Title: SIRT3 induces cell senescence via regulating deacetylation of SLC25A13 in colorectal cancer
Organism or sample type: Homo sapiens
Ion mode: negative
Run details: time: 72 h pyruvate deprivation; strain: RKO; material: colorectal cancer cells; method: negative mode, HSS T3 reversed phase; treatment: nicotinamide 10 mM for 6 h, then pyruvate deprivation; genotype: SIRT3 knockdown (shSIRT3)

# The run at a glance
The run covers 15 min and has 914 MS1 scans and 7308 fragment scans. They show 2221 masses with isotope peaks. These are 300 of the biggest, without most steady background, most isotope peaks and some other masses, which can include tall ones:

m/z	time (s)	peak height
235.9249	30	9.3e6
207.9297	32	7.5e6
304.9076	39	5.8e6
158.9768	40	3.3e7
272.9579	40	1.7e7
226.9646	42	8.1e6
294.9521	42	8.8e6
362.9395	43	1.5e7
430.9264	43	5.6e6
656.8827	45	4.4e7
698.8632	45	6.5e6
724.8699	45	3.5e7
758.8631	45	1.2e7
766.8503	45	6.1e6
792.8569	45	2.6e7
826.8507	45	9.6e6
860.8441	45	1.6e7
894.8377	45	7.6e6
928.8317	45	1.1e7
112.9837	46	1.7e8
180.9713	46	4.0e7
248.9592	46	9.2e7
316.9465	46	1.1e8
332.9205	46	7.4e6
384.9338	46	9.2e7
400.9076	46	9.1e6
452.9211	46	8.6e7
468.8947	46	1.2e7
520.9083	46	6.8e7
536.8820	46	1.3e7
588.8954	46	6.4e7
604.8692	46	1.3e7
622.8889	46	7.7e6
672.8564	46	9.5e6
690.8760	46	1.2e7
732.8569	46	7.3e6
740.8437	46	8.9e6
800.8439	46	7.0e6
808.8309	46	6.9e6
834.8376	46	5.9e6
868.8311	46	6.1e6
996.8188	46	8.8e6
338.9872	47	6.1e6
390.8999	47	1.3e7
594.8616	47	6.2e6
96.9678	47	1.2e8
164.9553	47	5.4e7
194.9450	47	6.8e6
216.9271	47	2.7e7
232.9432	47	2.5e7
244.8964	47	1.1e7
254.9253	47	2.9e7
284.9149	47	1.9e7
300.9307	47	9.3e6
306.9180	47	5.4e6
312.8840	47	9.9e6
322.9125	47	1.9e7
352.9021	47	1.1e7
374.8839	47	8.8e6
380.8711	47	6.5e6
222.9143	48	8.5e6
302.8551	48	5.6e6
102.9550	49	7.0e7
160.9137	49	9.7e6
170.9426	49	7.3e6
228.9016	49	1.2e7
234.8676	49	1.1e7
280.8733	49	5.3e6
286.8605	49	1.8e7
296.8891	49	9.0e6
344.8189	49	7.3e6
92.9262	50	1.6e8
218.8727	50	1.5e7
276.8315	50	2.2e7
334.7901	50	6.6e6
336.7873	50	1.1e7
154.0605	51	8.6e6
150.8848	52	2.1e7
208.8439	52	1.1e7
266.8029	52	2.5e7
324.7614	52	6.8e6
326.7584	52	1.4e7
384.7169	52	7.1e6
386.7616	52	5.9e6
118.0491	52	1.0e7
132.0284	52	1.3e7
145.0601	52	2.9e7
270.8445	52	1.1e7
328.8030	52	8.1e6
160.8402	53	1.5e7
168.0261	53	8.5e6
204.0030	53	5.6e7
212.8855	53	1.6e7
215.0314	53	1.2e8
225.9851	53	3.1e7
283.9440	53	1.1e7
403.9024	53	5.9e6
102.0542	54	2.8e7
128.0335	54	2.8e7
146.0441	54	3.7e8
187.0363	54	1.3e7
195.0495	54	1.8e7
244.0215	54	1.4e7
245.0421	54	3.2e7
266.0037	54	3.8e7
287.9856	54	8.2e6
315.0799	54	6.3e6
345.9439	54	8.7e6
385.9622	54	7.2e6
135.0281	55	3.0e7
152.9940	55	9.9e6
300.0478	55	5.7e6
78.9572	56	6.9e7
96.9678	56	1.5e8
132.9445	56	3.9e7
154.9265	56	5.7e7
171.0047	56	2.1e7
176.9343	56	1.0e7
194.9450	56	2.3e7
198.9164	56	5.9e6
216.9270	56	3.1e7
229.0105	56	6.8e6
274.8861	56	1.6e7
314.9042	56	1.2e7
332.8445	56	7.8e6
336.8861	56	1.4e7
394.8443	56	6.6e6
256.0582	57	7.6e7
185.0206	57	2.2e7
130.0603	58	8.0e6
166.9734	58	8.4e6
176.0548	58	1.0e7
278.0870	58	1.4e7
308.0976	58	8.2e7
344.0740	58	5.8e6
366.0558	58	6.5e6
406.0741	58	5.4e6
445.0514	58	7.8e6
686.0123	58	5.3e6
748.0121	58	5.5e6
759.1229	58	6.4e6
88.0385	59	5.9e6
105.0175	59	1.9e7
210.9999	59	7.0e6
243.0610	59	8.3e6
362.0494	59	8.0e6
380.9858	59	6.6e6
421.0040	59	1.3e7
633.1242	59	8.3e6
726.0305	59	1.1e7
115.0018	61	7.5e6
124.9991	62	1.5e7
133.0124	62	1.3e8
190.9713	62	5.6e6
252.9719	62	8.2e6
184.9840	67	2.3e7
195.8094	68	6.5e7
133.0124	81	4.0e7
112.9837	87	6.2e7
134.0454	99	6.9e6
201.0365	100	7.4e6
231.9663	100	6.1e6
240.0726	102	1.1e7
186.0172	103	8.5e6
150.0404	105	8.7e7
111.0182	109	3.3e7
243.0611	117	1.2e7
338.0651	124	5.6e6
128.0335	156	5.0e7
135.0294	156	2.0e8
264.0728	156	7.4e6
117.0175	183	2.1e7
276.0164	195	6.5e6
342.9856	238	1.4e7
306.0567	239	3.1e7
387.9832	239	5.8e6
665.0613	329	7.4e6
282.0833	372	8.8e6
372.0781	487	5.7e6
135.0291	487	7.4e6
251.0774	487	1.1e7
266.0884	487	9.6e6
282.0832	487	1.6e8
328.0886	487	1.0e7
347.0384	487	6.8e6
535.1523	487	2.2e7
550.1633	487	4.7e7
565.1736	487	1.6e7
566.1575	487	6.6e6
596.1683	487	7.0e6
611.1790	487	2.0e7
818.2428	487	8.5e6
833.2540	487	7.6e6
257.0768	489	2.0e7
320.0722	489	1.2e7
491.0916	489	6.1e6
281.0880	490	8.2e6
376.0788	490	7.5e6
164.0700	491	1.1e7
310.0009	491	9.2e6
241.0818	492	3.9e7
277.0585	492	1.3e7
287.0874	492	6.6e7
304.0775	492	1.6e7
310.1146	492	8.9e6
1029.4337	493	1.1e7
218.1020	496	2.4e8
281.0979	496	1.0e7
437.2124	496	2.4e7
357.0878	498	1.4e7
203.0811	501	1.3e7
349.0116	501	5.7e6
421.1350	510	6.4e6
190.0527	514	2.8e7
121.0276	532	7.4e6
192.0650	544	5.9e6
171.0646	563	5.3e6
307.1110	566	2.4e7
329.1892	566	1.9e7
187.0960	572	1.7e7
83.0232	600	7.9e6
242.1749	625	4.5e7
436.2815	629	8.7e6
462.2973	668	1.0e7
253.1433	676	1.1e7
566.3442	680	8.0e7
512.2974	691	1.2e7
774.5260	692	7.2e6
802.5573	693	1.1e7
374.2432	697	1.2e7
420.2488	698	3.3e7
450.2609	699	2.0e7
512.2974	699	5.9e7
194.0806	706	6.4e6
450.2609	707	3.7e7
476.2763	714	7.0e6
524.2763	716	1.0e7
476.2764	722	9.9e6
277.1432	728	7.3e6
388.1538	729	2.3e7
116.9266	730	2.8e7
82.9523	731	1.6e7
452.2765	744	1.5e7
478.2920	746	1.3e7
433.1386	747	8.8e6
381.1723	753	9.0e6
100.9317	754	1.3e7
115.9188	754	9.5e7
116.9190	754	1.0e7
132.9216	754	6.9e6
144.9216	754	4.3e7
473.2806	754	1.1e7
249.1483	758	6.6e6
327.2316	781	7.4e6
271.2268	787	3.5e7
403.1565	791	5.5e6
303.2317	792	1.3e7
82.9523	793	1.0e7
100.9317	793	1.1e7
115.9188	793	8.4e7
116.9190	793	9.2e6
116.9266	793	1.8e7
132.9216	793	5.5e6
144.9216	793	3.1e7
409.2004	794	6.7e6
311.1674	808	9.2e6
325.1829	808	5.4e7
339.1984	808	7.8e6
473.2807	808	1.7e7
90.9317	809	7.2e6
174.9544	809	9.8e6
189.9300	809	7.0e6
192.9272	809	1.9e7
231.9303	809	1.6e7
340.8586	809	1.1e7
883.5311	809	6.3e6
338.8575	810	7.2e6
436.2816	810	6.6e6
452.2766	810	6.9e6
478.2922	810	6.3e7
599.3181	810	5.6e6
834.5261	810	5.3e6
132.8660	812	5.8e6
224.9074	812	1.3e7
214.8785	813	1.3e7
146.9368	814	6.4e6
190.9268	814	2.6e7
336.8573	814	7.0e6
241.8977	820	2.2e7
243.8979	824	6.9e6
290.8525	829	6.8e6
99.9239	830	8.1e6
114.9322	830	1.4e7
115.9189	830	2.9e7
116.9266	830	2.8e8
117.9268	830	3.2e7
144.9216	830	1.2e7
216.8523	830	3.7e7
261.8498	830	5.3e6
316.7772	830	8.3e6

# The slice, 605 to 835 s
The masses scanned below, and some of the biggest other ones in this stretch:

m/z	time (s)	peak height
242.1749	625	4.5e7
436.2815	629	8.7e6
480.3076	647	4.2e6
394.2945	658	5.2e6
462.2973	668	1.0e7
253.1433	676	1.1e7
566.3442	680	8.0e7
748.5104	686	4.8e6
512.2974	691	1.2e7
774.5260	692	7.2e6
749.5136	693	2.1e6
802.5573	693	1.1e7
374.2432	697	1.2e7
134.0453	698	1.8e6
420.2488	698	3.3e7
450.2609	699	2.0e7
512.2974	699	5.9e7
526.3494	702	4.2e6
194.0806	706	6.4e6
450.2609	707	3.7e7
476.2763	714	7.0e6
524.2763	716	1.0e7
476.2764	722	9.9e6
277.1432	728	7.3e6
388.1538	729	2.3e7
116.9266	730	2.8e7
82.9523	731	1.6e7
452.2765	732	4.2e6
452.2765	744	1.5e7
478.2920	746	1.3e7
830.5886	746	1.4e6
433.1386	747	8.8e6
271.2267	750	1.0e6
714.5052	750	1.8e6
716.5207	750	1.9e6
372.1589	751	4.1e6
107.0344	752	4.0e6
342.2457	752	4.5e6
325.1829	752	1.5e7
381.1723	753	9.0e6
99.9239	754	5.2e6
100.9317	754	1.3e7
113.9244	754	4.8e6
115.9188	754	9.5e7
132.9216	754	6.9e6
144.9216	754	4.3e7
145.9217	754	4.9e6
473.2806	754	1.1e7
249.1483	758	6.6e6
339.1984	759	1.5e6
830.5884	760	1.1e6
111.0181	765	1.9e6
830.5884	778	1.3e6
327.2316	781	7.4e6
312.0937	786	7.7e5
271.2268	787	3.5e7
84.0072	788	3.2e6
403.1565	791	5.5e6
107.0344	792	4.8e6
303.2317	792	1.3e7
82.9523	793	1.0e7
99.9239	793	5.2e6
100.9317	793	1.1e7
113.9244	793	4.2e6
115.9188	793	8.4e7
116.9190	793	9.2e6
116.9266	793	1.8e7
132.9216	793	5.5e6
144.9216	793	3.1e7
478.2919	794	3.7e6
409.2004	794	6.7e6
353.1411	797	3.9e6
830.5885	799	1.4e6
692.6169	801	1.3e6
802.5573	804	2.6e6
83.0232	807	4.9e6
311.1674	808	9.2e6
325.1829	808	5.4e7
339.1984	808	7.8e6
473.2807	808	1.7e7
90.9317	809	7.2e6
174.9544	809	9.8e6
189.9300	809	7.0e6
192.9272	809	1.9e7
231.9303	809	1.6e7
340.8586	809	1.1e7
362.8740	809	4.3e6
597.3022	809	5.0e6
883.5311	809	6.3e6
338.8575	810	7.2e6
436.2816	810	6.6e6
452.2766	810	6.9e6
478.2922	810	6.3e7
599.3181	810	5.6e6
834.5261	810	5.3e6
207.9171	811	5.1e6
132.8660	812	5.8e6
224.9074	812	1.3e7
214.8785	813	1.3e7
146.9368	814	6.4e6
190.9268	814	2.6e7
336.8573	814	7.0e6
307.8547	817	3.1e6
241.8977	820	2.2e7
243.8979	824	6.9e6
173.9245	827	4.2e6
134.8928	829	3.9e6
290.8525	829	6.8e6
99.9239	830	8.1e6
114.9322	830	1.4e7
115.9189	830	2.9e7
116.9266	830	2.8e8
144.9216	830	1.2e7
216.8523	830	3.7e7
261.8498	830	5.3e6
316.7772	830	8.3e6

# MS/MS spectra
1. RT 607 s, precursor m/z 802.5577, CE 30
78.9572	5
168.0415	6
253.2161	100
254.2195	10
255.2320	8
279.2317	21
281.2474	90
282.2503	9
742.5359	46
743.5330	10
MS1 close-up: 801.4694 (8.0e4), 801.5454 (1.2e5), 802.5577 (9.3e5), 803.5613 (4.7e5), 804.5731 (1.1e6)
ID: The fragments point to phosphatidylcholine: PC 16:1_18:1, C42H80NO8P, [M+HCOO]-.
Assigned peaks: 742.5359: C41H77NO8P- loss of C2H4O2 | 281.2474: C18H33O2- | 279.2317: C18H31O2- | 255.2320: C16H31O2- | 253.2161: C16H29O2- | 168.0415: C4H11NO4P-

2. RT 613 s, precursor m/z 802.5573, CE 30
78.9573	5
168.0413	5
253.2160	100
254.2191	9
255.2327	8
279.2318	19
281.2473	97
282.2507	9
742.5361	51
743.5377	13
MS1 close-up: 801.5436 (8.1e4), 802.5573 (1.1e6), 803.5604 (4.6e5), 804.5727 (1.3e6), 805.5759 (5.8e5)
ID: Lipid: PC 16:1_18:1 (C42H80NO8P, [M+HCOO]-).
Assigned peaks: 742.5361: C41H77NO8P- loss of C2H4O2 | 281.2473: C18H33O2- | 279.2318: C18H31O2- | 253.2160: C16H29O2- | 168.0413: C4H11NO4P-

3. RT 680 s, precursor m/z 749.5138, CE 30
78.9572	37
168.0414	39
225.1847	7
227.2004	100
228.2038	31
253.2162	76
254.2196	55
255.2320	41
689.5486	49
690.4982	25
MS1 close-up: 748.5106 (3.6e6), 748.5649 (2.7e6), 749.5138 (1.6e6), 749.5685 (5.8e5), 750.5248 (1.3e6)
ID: Probably PC 30:1, C38H74NO8P, as [M+HCOO]-. The selected precursor is its M+1 isotope peak. (p = 0.89)

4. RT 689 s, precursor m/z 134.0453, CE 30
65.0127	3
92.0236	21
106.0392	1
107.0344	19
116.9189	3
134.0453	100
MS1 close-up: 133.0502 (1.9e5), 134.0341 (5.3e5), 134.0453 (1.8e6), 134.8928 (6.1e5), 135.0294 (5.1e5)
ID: Mass differences fit HCN to 107.0344.

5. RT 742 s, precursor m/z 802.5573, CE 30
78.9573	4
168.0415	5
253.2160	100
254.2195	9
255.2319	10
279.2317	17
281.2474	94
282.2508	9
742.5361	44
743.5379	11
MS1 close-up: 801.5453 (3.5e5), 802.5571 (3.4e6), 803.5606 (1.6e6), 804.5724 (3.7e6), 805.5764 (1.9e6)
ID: PC 16:1_18:1, C42H80NO8P, [M+HCOO]-; phosphatidylcholine by its class-specific fragments. Double-bond positions are not determined.
Assigned peaks: 742.5361: C41H77NO8P- loss of C2H4O2 | 281.2474: C18H33O2- | 279.2317: C18H31O2- | 255.2319: C16H31O2- | 253.2160: C16H29O2- | 168.0415: C4H11NO4P-

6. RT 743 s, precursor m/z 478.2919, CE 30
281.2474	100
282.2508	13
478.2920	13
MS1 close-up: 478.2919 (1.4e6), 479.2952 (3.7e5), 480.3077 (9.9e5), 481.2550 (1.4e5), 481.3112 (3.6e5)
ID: lysophosphatidylethanolamine; LPE 18:1; C23H46NO7P; [M-H]-.
Assigned peaks: 478.2920: C23H45NO7P- (precursor) | 281.2474: C18H33O2-

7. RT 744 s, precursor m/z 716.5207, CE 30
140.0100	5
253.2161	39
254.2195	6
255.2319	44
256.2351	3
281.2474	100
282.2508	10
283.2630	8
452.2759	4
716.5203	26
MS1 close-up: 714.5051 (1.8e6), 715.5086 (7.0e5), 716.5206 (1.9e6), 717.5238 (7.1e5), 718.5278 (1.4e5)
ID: Level 3: PE 16:0_18:1 | C39H76NO8P | [M-H]-. Chain lengths come from the fragments; sn-positions and double-bond positions are open.
Assigned peaks: 716.5203: C39H75NO8P- (precursor) | 283.2630: C18H35O2- | 281.2474: C18H33O2- | 255.2319: C16H31O2- | 253.2161: C16H29O2- | 140.0100: C2H7NO4P-

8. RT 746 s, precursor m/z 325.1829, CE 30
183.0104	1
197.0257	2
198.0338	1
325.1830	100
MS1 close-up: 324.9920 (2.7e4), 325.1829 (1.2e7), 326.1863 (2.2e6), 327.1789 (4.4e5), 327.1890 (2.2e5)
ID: Ion C18H29O3S-, likely [M-H]- of C18H30O3S; structure open. (p = 0.99). Class: Benzene and substituted derivatives.
Chance of each structure for C18H30O3S [M-H]-: 28% 4-dodecan-3-ylbenzenesulfonic acid, CCCCCCCCCC(CC)c1ccc(S(=O)(=O)O)cc1 | 72% none of these
Assigned peaks: 325.1830: C18H29O3S- (precursor) | 198.0338: C9H10O3S-• | 197.0257: C9H9O3S- | 183.0104: C8H7O3S-

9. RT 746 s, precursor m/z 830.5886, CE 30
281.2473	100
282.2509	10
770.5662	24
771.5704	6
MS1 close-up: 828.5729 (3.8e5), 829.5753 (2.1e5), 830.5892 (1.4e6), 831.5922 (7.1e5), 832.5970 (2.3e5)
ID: Lipid: PC 18:1_18:1 (C44H84NO8P, [M+HCOO]-).
Assigned peaks: 770.5662: C43H81NO8P- loss of C2H4O2 | 281.2473: C18H33O2-

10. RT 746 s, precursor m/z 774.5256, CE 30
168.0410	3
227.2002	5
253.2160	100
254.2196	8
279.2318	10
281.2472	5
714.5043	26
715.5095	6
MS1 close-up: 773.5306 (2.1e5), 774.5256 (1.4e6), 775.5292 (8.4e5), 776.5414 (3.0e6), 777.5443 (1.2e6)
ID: Level 3: PC 16:1_16:1 | C40H76NO8P | [M+HCOO]-.
Assigned peaks: 714.5043: C39H73NO8P- loss of C2H4O2 | 281.2472: C18H33O2- | 279.2318: C18H31O2- | 253.2160: C16H29O2- | 227.2002: C14H27O2-

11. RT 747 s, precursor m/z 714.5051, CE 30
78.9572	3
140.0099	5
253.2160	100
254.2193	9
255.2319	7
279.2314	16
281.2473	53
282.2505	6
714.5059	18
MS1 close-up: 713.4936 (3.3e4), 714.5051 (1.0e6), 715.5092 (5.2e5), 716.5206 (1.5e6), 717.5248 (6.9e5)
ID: Level 3: PE 16:1_18:1 | C39H74NO8P | [M-H]-. Chain lengths come from the fragments; sn-positions and double-bond positions are open.
Assigned peaks: 714.5059: C39H73NO8P- (precursor) | 281.2473: C18H33O2- | 279.2314: C18H31O2- | 255.2319: C16H31O2- | 253.2160: C16H29O2- | 140.0099: C2H7NO4P-

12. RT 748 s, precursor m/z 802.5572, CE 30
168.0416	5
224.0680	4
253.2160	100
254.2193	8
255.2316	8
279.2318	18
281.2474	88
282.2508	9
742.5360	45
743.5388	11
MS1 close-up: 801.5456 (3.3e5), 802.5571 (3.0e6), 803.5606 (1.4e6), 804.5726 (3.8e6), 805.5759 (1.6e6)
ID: Lipid: PC 16:1_18:1 (C42H80NO8P, [M+HCOO]-).
Assigned peaks: 742.5360: C41H77NO8P- loss of C2H4O2 | 281.2474: C18H33O2- | 279.2318: C18H31O2- | 255.2316: C16H31O2- | 253.2160: C16H29O2- | 168.0416: C4H11NO4P-

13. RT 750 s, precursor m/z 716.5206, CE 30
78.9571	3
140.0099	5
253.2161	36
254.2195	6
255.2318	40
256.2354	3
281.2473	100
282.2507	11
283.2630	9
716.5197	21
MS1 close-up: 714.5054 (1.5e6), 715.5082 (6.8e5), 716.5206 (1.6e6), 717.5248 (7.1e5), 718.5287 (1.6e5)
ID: Lipid: PE 16:0_18:1 (C39H76NO8P, [M-H]-). Double-bond positions are not determined.
Assigned peaks: 716.5197: C39H75NO8P- (precursor) | 283.2630: C18H35O2- | 281.2473: C18H33O2- | 255.2318: C16H31O2- | 253.2161: C16H29O2-

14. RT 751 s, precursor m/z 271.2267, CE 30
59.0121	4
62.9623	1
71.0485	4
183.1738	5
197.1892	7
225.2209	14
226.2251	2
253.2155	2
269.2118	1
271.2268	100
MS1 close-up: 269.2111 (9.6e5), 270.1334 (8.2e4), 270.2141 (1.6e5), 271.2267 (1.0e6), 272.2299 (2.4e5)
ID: Ion formula C16H31O3-; adduct and structure open. (p = 1.00). Class: Fatty Acyls.
Assigned peaks: 271.2268: C16H31O3- (precursor) | 253.2155: C16H29O2- loss of H2O | 225.2209: C15H29O- loss of CH2O2 | 197.1892: C13H25O- loss of C3H6O2 | 183.1738: C12H23O- loss of C4H8O2

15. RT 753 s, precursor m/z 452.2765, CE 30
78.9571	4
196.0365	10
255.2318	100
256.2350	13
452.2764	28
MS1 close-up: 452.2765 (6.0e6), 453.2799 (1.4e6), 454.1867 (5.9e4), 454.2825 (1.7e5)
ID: Lipid: LPE 16:0 (C21H44NO7P, [M-H]-).
Assigned peaks: 452.2764: C21H43NO7P- (precursor) | 255.2318: C16H31O2- | 196.0365: C5H11NO5P-

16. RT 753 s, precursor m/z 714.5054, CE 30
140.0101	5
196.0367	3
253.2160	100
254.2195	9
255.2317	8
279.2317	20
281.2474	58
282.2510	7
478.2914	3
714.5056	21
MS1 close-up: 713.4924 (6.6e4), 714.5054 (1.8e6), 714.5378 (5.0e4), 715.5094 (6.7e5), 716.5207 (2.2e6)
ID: The fragments point to phosphatidylethanolamine: PE 16:1_18:1, C39H74NO8P, [M-H]-.
Assigned peaks: 714.5056: C39H73NO8P- (precursor) | 281.2474: C18H33O2- | 279.2317: C18H31O2- | 255.2317: C16H31O2- | 253.2160: C16H29O2- | 140.0101: C2H7NO4P-

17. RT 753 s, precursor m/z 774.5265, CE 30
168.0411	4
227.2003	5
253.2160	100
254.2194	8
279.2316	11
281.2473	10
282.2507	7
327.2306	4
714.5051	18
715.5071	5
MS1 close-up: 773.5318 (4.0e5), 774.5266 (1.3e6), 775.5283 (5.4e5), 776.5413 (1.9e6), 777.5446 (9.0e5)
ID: [M+HCOO]- of PC 16:1_16:1, C40H76NO8P (rule-based lipid annotation).
Assigned peaks: 714.5051: C39H73NO8P- loss of C2H4O2 | 327.2306: C22H31O2- | 281.2473: C18H33O2- | 279.2316: C18H31O2- | 253.2160: C16H29O2- | 227.2003: C14H27O2-

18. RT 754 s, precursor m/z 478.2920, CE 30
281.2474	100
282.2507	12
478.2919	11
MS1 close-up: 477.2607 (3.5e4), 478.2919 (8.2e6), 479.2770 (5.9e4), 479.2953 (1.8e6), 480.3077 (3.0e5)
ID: [M-H]- of LPE 18:1, C23H46NO7P (rule-based lipid annotation).
Assigned peaks: 478.2919: C23H45NO7P- (precursor) | 281.2474: C18H33O2-

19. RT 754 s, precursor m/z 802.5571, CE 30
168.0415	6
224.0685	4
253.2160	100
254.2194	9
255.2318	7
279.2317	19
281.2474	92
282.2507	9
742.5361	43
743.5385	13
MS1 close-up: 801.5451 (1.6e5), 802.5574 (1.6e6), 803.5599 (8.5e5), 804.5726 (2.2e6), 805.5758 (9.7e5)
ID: Lipid: PC 16:1_18:1 (C42H80NO8P, [M+HCOO]-).
Assigned peaks: 742.5361: C41H77NO8P- loss of C2H4O2 | 281.2474: C18H33O2- | 279.2317: C18H31O2- | 255.2318: C16H31O2- | 253.2160: C16H29O2- | 168.0415: C4H11NO4P-

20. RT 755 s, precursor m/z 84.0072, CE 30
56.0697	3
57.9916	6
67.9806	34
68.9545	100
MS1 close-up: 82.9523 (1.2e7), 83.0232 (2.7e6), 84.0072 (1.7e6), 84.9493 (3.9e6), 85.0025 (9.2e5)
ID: Likely inorganic or metal-containing ion. (p = 0.65)

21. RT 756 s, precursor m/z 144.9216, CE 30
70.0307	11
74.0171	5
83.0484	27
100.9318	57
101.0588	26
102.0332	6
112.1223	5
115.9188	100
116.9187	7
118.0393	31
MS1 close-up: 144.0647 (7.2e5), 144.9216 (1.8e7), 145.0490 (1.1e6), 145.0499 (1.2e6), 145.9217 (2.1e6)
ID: Likely inorganic or metal-containing ion. (p = 0.80)

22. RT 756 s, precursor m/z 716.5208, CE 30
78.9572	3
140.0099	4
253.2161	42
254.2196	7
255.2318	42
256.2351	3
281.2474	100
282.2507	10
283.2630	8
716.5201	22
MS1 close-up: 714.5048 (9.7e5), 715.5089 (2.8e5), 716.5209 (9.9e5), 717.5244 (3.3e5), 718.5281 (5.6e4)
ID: [M-H]- of PE 16:0_18:1, C39H76NO8P (rule-based lipid annotation). Chain lengths come from the fragments; sn-positions and double-bond positions are open.
Assigned peaks: 716.5201: C39H75NO8P- (precursor) | 283.2630: C18H35O2- | 281.2474: C18H33O2- | 255.2318: C16H31O2- | 253.2161: C16H29O2-

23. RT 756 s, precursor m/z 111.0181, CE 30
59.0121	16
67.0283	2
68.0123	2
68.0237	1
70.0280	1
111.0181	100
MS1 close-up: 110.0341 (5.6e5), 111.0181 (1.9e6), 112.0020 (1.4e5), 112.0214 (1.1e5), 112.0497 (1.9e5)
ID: Mass differences fit HNCO to 68.0123, CO2 to 67.0283.

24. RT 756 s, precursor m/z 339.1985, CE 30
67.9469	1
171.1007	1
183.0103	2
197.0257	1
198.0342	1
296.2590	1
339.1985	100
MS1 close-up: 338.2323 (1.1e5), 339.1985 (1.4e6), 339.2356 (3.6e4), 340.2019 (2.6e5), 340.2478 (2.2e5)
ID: Ion C19H31O3S-, likely [M-H]- of C19H32O3S; structure open. (p = 0.98). Class: Benzene and substituted derivatives.
Chance of each structure for C19H32O3S [M-H]-: 44% 4-tridecan-3-ylbenzenesulfonic acid, CCCCCCCCCCC(CC)c1ccc(S(=O)(=O)O)cc1 | 8% 4-tridecylbenzenesulfonic acid, CCCCCCCCCCCCCc1ccc(S(=O)(=O)O)cc1 | 48% none of these
Assigned peaks: 339.1985: C19H31O3S- (precursor) | 198.0342: C9H10O3S-• | 197.0257: C9H9O3S- | 183.0103: C8H7O3S- | 171.1007: C9H15O3-

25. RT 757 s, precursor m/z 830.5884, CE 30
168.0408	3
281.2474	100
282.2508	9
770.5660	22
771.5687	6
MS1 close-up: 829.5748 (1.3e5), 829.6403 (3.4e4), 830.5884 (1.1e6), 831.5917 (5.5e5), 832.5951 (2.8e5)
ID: PC 18:1_18:1, C44H84NO8P, [M+HCOO]-; phosphatidylcholine by its class-specific fragments.
Assigned peaks: 770.5660: C43H81NO8P- loss of C2H4O2 | 281.2474: C18H33O2-

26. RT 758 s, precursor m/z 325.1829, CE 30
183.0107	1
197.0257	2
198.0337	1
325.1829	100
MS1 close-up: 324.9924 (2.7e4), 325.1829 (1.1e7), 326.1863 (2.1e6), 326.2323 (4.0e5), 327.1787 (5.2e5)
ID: Ion C18H29O3S-, likely [M-H]- of C18H30O3S; structure open. (p = 0.99). Class: Benzene and substituted derivatives.
Chance of each structure for C18H30O3S [M-H]-: 28% 4-dodecan-3-ylbenzenesulfonic acid, CCCCCCCCCC(CC)c1ccc(S(=O)(=O)O)cc1 | 72% none of these
Assigned peaks: 325.1829: C18H29O3S- (precursor) | 198.0337: C9H10O3S-• | 197.0257: C9H9O3S- | 183.0107: C8H7O3S-

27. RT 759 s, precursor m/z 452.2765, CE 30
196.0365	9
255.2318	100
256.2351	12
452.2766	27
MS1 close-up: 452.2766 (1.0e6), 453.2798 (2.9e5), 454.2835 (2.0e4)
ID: [M-H]- of LPE 16:0, C21H44NO7P (rule-based lipid annotation). Branching and the place of the chain on the backbone are not determined.
Assigned peaks: 452.2766: C21H43NO7P- (precursor) | 255.2318: C16H31O2- | 196.0365: C5H11NO5P-

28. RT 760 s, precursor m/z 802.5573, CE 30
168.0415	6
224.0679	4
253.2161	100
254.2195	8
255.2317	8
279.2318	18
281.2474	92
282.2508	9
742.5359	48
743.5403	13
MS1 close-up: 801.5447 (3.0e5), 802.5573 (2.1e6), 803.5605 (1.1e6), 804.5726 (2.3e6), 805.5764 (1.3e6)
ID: PC 16:1_18:1, C42H80NO8P, [M+HCOO]-; phosphatidylcholine by its class-specific fragments.
Assigned peaks: 742.5359: C41H77NO8P- loss of C2H4O2 | 281.2474: C18H33O2- | 279.2318: C18H31O2- | 255.2317: C16H31O2- | 253.2161: C16H29O2- | 168.0415: C4H11NO4P-

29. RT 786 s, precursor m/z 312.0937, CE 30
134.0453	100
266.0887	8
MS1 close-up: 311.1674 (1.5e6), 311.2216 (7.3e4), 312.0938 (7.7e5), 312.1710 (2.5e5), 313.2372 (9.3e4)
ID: Ion formula C11H14N5O6-; adduct and structure open. (p = 1.00). Class: Purine nucleosides.
Assigned peaks: 266.0887: C10H12N5O4- loss of CH2O2 | 134.0453: C4H8NO4-

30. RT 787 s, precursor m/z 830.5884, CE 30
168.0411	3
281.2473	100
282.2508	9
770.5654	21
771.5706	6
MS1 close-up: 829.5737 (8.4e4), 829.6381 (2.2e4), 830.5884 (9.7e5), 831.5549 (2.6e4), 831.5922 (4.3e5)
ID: phosphatidylcholine; PC 18:1_18:1; C44H84NO8P; [M+HCOO]-. Double-bond positions are not determined.
Assigned peaks: 770.5654: C43H81NO8P- loss of C2H4O2 | 281.2473: C18H33O2-

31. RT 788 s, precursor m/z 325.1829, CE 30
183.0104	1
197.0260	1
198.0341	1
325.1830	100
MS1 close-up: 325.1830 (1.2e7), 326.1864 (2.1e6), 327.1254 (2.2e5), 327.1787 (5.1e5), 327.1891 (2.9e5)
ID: Ion C18H29O3S-, likely [M-H]- of C18H30O3S; structure open. (p = 0.94). Class: Benzene and substituted derivatives.
Chance of each structure for C18H30O3S [M-H]-: 23% 4-dodecan-3-ylbenzenesulfonic acid, CCCCCCCCCC(CC)c1ccc(S(=O)(=O)O)cc1 | 13% 2-dodecylbenzenesulfonic acid, CCCCCCCCCCCCc1ccccc1S(=O)(=O)O | 4% Dodecylbenzenesulfonic acid, CCCCCCCCCCCCc1ccc(S(=O)(=O)O)cc1 | 3% 4-dodecan-2-ylbenzenesulfonic acid, CCCCCCCCCCC(C)c1ccc(S(=O)(=O)O)cc1 | 3% 3-dodecan-3-ylbenzenesulfonic acid, CCCCCCCCCC(CC)c1cccc(S(=O)(=O)O)c1 | 54% none of these
Assigned peaks: 325.1830: C18H29O3S- (precursor) | 198.0341: C9H10O3S-• | 197.0260: C9H9O3S- | 183.0104: C8H7O3S-

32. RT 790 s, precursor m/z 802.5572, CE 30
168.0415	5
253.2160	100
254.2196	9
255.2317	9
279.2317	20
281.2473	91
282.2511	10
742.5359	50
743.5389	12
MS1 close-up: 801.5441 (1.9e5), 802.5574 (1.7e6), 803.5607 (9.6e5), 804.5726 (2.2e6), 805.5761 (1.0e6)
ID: Lipid: PC 16:1_18:1 (C42H80NO8P, [M+HCOO]-).
Assigned peaks: 742.5359: C41H77NO8P- loss of C2H4O2 | 281.2473: C18H33O2- | 279.2317: C18H31O2- | 255.2317: C16H31O2- | 253.2160: C16H29O2- | 168.0415: C4H11NO4P-

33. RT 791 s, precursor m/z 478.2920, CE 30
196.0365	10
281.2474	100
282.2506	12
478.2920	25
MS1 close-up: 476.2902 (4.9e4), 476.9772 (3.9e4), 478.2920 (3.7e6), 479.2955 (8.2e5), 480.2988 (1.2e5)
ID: Fragments are those of a lysophosphatidylethanolamine. Mass fits LPE 18:1, C23H46NO7P, as [M-H]-. The chain is known only by its carbons and double bonds.
Assigned peaks: 478.2920: C23H45NO7P- (precursor) | 281.2474: C18H33O2- | 196.0365: C5H11NO5P-

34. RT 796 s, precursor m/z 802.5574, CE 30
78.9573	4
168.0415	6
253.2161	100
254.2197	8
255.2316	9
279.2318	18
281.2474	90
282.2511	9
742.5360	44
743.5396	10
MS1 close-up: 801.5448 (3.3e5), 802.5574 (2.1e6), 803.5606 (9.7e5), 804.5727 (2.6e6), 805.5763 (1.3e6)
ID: Lipid: PC 16:1_18:1 (C42H80NO8P, [M+HCOO]-). Chain lengths come from the fragments; sn-positions and double-bond positions are open.
Assigned peaks: 742.5360: C41H77NO8P- loss of C2H4O2 | 281.2474: C18H33O2- | 279.2318: C18H31O2- | 255.2316: C16H31O2- | 253.2161: C16H29O2- | 168.0415: C4H11NO4P-

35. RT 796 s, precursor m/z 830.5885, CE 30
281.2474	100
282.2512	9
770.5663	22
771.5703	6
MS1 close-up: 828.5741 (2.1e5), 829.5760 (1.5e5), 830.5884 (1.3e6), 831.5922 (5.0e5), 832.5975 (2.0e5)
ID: Lipid: PC 18:1_18:1 (C44H84NO8P, [M+HCOO]-).
Assigned peaks: 770.5663: C43H81NO8P- loss of C2H4O2 | 281.2474: C18H33O2-

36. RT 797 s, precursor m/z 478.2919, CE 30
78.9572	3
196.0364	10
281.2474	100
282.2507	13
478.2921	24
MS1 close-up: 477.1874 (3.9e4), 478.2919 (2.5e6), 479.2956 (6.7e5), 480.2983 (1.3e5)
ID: Fragments are those of a lysophosphatidylethanolamine. Mass fits LPE 18:1, C23H46NO7P, as [M-H]-.
Assigned peaks: 478.2921: C23H45NO7P- (precursor) | 281.2474: C18H33O2- | 196.0364: C5H11NO5P-

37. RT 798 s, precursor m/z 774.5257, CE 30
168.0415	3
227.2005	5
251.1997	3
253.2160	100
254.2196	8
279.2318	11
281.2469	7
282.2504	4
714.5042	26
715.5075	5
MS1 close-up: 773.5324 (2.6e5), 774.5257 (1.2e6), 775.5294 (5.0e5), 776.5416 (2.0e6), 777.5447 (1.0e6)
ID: Level 3: PC 16:1_16:1 | C40H76NO8P | [M+HCOO]-.
Assigned peaks: 714.5042: C39H73NO8P- loss of C2H4O2 | 281.2469: C18H33O2- | 279.2318: C18H31O2- | 253.2160: C16H29O2- | 227.2005: C14H27O2-

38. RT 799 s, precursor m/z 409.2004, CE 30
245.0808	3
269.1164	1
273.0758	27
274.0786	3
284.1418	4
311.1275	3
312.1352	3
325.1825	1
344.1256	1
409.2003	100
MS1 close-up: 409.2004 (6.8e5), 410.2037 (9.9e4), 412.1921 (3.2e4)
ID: Ion C25H29O5-, likely [M-H]- of C25H30O5; structure open. (p = 0.97).
Chance of each structure for C25H30O5 [M-H]-: 14% CC(C)=CCC1C(C)=CCC2(C)C(=O)c3c(c(C=O)c(O)c(O)c3C(C)C)C(=O)C12 | 9% Heliocide H4, CC(C)=CCC1C(C)=CCC2C(=O)c3c(C=O)c(O)c(O)c(C(C)C)c3C(=O)C21C | 9% CC(C)=CCCC1=CCC2(C)C(=O)c3c(c(C=O)c(O)c(O)c3C(C)C)C(=O)C2C1 | 9% CC(C)=CCCC1=CCC2C(=O)c3c(C=O)c(O)c(O)c(C(C)C)c3C(=O)C2(C)C1 | 59% none of these
Assigned peaks: 409.2003: C25H29O5- (precursor) | 312.1352: C19H20O4-• | 311.1275: C19H19O4- loss of C6H10O | 273.0758: C15H13O5- | 269.1164: C17H17O3- | 245.0808: C14H13O4-

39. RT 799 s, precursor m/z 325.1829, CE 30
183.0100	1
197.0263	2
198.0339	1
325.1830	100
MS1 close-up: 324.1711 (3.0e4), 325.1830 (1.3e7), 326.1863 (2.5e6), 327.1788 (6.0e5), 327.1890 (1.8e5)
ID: Ion C18H29O3S-, likely [M-H]- of C18H30O3S; structure open. (p = 0.99). Class: Benzene and substituted derivatives.
Chance of each structure for C18H30O3S [M-H]-: 28% 4-dodecan-3-ylbenzenesulfonic acid, CCCCCCCCCC(CC)c1ccc(S(=O)(=O)O)cc1 | 72% none of these
Assigned peaks: 325.1830: C18H29O3S- (precursor) | 198.0339: C9H10O3S-• | 197.0263: C9H9O3S-

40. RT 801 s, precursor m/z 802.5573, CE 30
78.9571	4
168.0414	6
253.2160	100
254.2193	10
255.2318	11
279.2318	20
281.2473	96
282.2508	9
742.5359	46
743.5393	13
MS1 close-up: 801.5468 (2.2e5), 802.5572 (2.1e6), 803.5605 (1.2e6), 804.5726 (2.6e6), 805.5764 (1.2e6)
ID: [M+HCOO]- of PC 16:1_18:1, C42H80NO8P (rule-based lipid annotation). Chain lengths come from the fragments; sn-positions and double-bond positions are open.
Assigned peaks: 742.5359: C41H77NO8P- loss of C2H4O2 | 281.2473: C18H33O2- | 279.2318: C18H31O2- | 255.2318: C16H31O2- | 253.2160: C16H29O2- | 168.0414: C4H11NO4P-

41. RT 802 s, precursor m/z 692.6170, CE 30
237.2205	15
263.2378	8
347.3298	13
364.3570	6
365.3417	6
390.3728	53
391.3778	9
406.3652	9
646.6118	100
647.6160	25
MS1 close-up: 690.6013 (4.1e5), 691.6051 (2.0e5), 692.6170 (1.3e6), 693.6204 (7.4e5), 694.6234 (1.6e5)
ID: Ion formula C43H82NO5-; adduct and structure open. (p = 1.00). Class: Sphingolipids.
Assigned peaks: 646.6118: C42H80NO3- loss of CH2O2 | 390.3728: C26H48NO- | 364.3570: C24H46NO- | 347.3298: C24H43O- | 237.2205: C16H29O-

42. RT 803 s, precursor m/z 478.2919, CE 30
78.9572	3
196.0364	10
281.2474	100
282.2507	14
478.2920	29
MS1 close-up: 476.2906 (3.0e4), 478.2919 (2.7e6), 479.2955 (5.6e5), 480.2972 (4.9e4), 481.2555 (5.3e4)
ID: Lipid: LPE 18:1 (C23H46NO7P, [M-H]-). The chain is known only by its carbons and double bonds.
Assigned peaks: 478.2920: C23H45NO7P- (precursor) | 281.2474: C18H33O2- | 196.0364: C5H11NO5P-

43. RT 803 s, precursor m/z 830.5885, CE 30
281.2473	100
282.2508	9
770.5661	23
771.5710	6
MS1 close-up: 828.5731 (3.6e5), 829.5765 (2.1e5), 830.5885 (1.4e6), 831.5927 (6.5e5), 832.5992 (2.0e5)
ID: Level 3: PC 18:1_18:1 | C44H84NO8P | [M+HCOO]-.
Assigned peaks: 770.5661: C43H81NO8P- loss of C2H4O2 | 281.2473: C18H33O2-

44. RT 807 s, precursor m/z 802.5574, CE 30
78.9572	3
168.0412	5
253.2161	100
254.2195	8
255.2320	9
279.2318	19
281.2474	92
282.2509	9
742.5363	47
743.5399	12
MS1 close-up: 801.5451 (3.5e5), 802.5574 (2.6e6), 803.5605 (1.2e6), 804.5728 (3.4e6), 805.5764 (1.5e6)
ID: phosphatidylcholine; PC 16:1_18:1; C42H80NO8P; [M+HCOO]-. Chain lengths come from the fragments; sn-positions and double-bond positions are open.
Assigned peaks: 742.5363: C41H77NO8P- loss of C2H4O2 | 281.2474: C18H33O2- | 279.2318: C18H31O2- | 255.2320: C16H31O2- | 253.2161: C16H29O2- | 168.0412: C4H11NO4P-

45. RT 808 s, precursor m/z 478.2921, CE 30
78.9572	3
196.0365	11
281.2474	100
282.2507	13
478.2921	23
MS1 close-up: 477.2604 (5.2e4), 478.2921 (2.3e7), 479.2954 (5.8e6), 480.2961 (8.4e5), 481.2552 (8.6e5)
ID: Level 3: LPE 18:1 | C23H46NO7P | [M-H]-.
Assigned peaks: 478.2921: C23H45NO7P- (precursor) | 281.2474: C18H33O2- | 196.0365: C5H11NO5P-

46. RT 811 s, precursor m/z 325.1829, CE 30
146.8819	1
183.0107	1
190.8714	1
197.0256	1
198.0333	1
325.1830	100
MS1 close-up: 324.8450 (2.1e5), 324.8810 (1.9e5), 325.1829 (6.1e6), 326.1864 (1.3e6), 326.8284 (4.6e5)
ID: Ion C18H29O3S-, likely [M-H]- of C18H30O3S; structure open. (p = 0.97). Class: Benzene and substituted derivatives.
Assigned peaks: 325.1830: C18H29O3S- (precursor) | 197.0256: C9H9O3S- | 183.0107: C8H7O3S-

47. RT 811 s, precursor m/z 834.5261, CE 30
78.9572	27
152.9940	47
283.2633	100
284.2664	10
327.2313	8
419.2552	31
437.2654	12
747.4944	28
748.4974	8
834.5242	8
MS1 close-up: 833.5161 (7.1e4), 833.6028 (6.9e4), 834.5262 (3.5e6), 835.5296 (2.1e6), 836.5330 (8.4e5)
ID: Level 3: PS 18:0_22:6 | C46H78NO10P | [M-H]-. Chain lengths come from the fragments; sn-positions and double-bond positions are open.
Assigned peaks: 834.5242: C46H77NO10P- (precursor) | 437.2654: C21H42O7P- | 419.2552: C21H40O6P- | 327.2313: C22H31O2- | 283.2633: C18H35O2- | 152.9940: C3H6O5P-

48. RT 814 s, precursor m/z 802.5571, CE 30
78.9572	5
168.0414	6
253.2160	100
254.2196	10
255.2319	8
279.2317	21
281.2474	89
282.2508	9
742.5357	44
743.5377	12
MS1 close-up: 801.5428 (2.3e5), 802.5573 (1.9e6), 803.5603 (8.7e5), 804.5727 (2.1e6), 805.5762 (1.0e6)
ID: Level 3: PC 16:1_18:1 | C42H80NO8P | [M+HCOO]-. Chain lengths come from the fragments; sn-positions and double-bond positions are open.
Assigned peaks: 742.5357: C41H77NO8P- loss of C2H4O2 | 281.2474: C18H33O2- | 279.2317: C18H31O2- | 255.2319: C16H31O2- | 253.2160: C16H29O2- | 168.0414: C4H11NO4P-

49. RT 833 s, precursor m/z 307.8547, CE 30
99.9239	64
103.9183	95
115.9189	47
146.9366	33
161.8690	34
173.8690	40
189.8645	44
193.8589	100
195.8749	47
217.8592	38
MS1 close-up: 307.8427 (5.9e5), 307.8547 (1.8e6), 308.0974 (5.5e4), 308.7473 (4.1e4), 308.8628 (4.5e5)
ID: Likely inorganic or metal-containing ion. (p = 0.80)

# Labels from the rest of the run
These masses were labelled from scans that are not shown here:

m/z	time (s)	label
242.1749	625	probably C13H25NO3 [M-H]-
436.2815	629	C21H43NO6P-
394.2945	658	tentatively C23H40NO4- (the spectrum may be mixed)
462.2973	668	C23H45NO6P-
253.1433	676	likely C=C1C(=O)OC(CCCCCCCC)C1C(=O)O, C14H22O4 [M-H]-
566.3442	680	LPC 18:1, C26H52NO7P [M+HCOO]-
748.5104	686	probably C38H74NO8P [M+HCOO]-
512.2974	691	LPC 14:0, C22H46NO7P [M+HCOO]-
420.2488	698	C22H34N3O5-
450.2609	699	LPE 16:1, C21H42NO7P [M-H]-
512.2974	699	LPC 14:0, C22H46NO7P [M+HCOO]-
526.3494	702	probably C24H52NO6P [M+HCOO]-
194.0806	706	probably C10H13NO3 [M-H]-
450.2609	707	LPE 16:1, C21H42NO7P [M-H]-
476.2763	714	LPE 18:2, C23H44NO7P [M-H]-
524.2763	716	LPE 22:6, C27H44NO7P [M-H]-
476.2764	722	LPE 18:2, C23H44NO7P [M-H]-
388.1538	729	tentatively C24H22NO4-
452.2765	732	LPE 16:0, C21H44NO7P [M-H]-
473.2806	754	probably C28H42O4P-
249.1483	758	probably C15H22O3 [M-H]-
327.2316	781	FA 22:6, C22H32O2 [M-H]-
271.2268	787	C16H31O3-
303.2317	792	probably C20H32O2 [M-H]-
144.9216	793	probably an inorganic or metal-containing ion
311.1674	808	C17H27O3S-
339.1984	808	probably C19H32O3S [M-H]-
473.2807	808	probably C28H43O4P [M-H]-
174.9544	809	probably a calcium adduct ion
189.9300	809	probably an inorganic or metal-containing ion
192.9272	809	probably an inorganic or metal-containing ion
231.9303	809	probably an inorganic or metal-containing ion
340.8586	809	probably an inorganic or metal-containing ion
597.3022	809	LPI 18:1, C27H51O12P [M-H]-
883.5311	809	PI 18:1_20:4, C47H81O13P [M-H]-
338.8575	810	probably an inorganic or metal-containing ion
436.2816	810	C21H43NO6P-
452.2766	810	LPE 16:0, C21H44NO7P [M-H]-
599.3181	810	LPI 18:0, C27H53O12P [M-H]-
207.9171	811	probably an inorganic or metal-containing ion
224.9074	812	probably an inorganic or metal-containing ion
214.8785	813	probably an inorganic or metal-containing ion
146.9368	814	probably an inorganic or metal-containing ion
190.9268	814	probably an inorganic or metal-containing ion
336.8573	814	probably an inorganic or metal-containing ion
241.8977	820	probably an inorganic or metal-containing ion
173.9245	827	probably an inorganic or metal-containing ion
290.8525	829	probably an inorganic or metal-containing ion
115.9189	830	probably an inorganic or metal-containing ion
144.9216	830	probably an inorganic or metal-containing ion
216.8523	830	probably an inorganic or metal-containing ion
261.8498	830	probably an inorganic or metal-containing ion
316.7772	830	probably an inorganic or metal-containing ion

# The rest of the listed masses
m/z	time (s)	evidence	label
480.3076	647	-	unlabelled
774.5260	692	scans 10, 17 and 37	PC 16:1_16:1, C40H76NO8P [M+HCOO]-
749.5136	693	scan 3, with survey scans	probably an isotope peak of 748.5104
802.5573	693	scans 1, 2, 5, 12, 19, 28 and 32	PC 16:1_18:1, C42H80NO8P [M+HCOO]-
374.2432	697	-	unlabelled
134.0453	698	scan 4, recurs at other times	unlabelled (perhaps background, or a peak's tail)
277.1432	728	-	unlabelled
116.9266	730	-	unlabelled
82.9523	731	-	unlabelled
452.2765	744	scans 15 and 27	LPE 16:0, C21H44NO7P [M-H]-
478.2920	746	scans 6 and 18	LPE 18:1, C23H46NO7P [M-H]-
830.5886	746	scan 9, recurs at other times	PC 18:1_18:1, C44H84NO8P [M+HCOO]- (perhaps background, or a peak's tail)
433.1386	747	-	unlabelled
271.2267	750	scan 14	C16H31O3-
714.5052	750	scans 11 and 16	PE 16:1_18:1, C39H74NO8P [M-H]-
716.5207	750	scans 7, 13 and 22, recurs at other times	PE 16:0_18:1, C39H76NO8P [M-H]- (perhaps background, or a peak's tail)
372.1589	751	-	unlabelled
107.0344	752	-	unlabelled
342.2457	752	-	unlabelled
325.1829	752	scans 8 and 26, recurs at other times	probably C18H30O3S [M-H]- (perhaps background, or a peak's tail)
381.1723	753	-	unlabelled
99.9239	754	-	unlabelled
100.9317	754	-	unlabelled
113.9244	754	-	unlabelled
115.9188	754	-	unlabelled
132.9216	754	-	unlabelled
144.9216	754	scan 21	probably an inorganic or metal-containing ion
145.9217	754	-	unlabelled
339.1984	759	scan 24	probably C19H32O3S [M-H]-
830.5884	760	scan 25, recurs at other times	PC 18:1_18:1, C44H84NO8P [M+HCOO]- (perhaps background, or a peak's tail)
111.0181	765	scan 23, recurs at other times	unlabelled (perhaps background, or a peak's tail)
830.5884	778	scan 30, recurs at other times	PC 18:1_18:1, C44H84NO8P [M+HCOO]- (perhaps background, or a peak's tail)
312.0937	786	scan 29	C11H14N5O6-
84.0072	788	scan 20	probably an inorganic or metal-containing ion
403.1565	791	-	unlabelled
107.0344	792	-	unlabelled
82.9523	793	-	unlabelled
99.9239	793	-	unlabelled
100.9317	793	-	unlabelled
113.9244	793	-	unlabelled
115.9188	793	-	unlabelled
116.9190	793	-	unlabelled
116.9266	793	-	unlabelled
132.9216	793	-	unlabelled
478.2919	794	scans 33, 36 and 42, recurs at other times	LPE 18:1, C23H46NO7P [M-H]- (perhaps background, or a peak's tail)
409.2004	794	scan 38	probably C25H30O5 [M-H]-
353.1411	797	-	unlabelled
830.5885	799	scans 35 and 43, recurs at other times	PC 18:1_18:1, C44H84NO8P [M+HCOO]- (perhaps background, or a peak's tail)
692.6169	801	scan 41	C43H82NO5-
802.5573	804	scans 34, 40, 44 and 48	PC 16:1_18:1, C42H80NO8P [M+HCOO]-
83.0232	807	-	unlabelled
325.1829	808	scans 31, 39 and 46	probably C18H30O3S [M-H]-
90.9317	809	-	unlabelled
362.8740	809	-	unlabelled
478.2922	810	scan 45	LPE 18:1, C23H46NO7P [M-H]-
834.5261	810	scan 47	PS 18:0_22:6, C46H78NO10P [M-H]-
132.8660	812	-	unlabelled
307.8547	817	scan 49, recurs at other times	probably an inorganic or metal-containing ion (perhaps background, or a peak's tail)
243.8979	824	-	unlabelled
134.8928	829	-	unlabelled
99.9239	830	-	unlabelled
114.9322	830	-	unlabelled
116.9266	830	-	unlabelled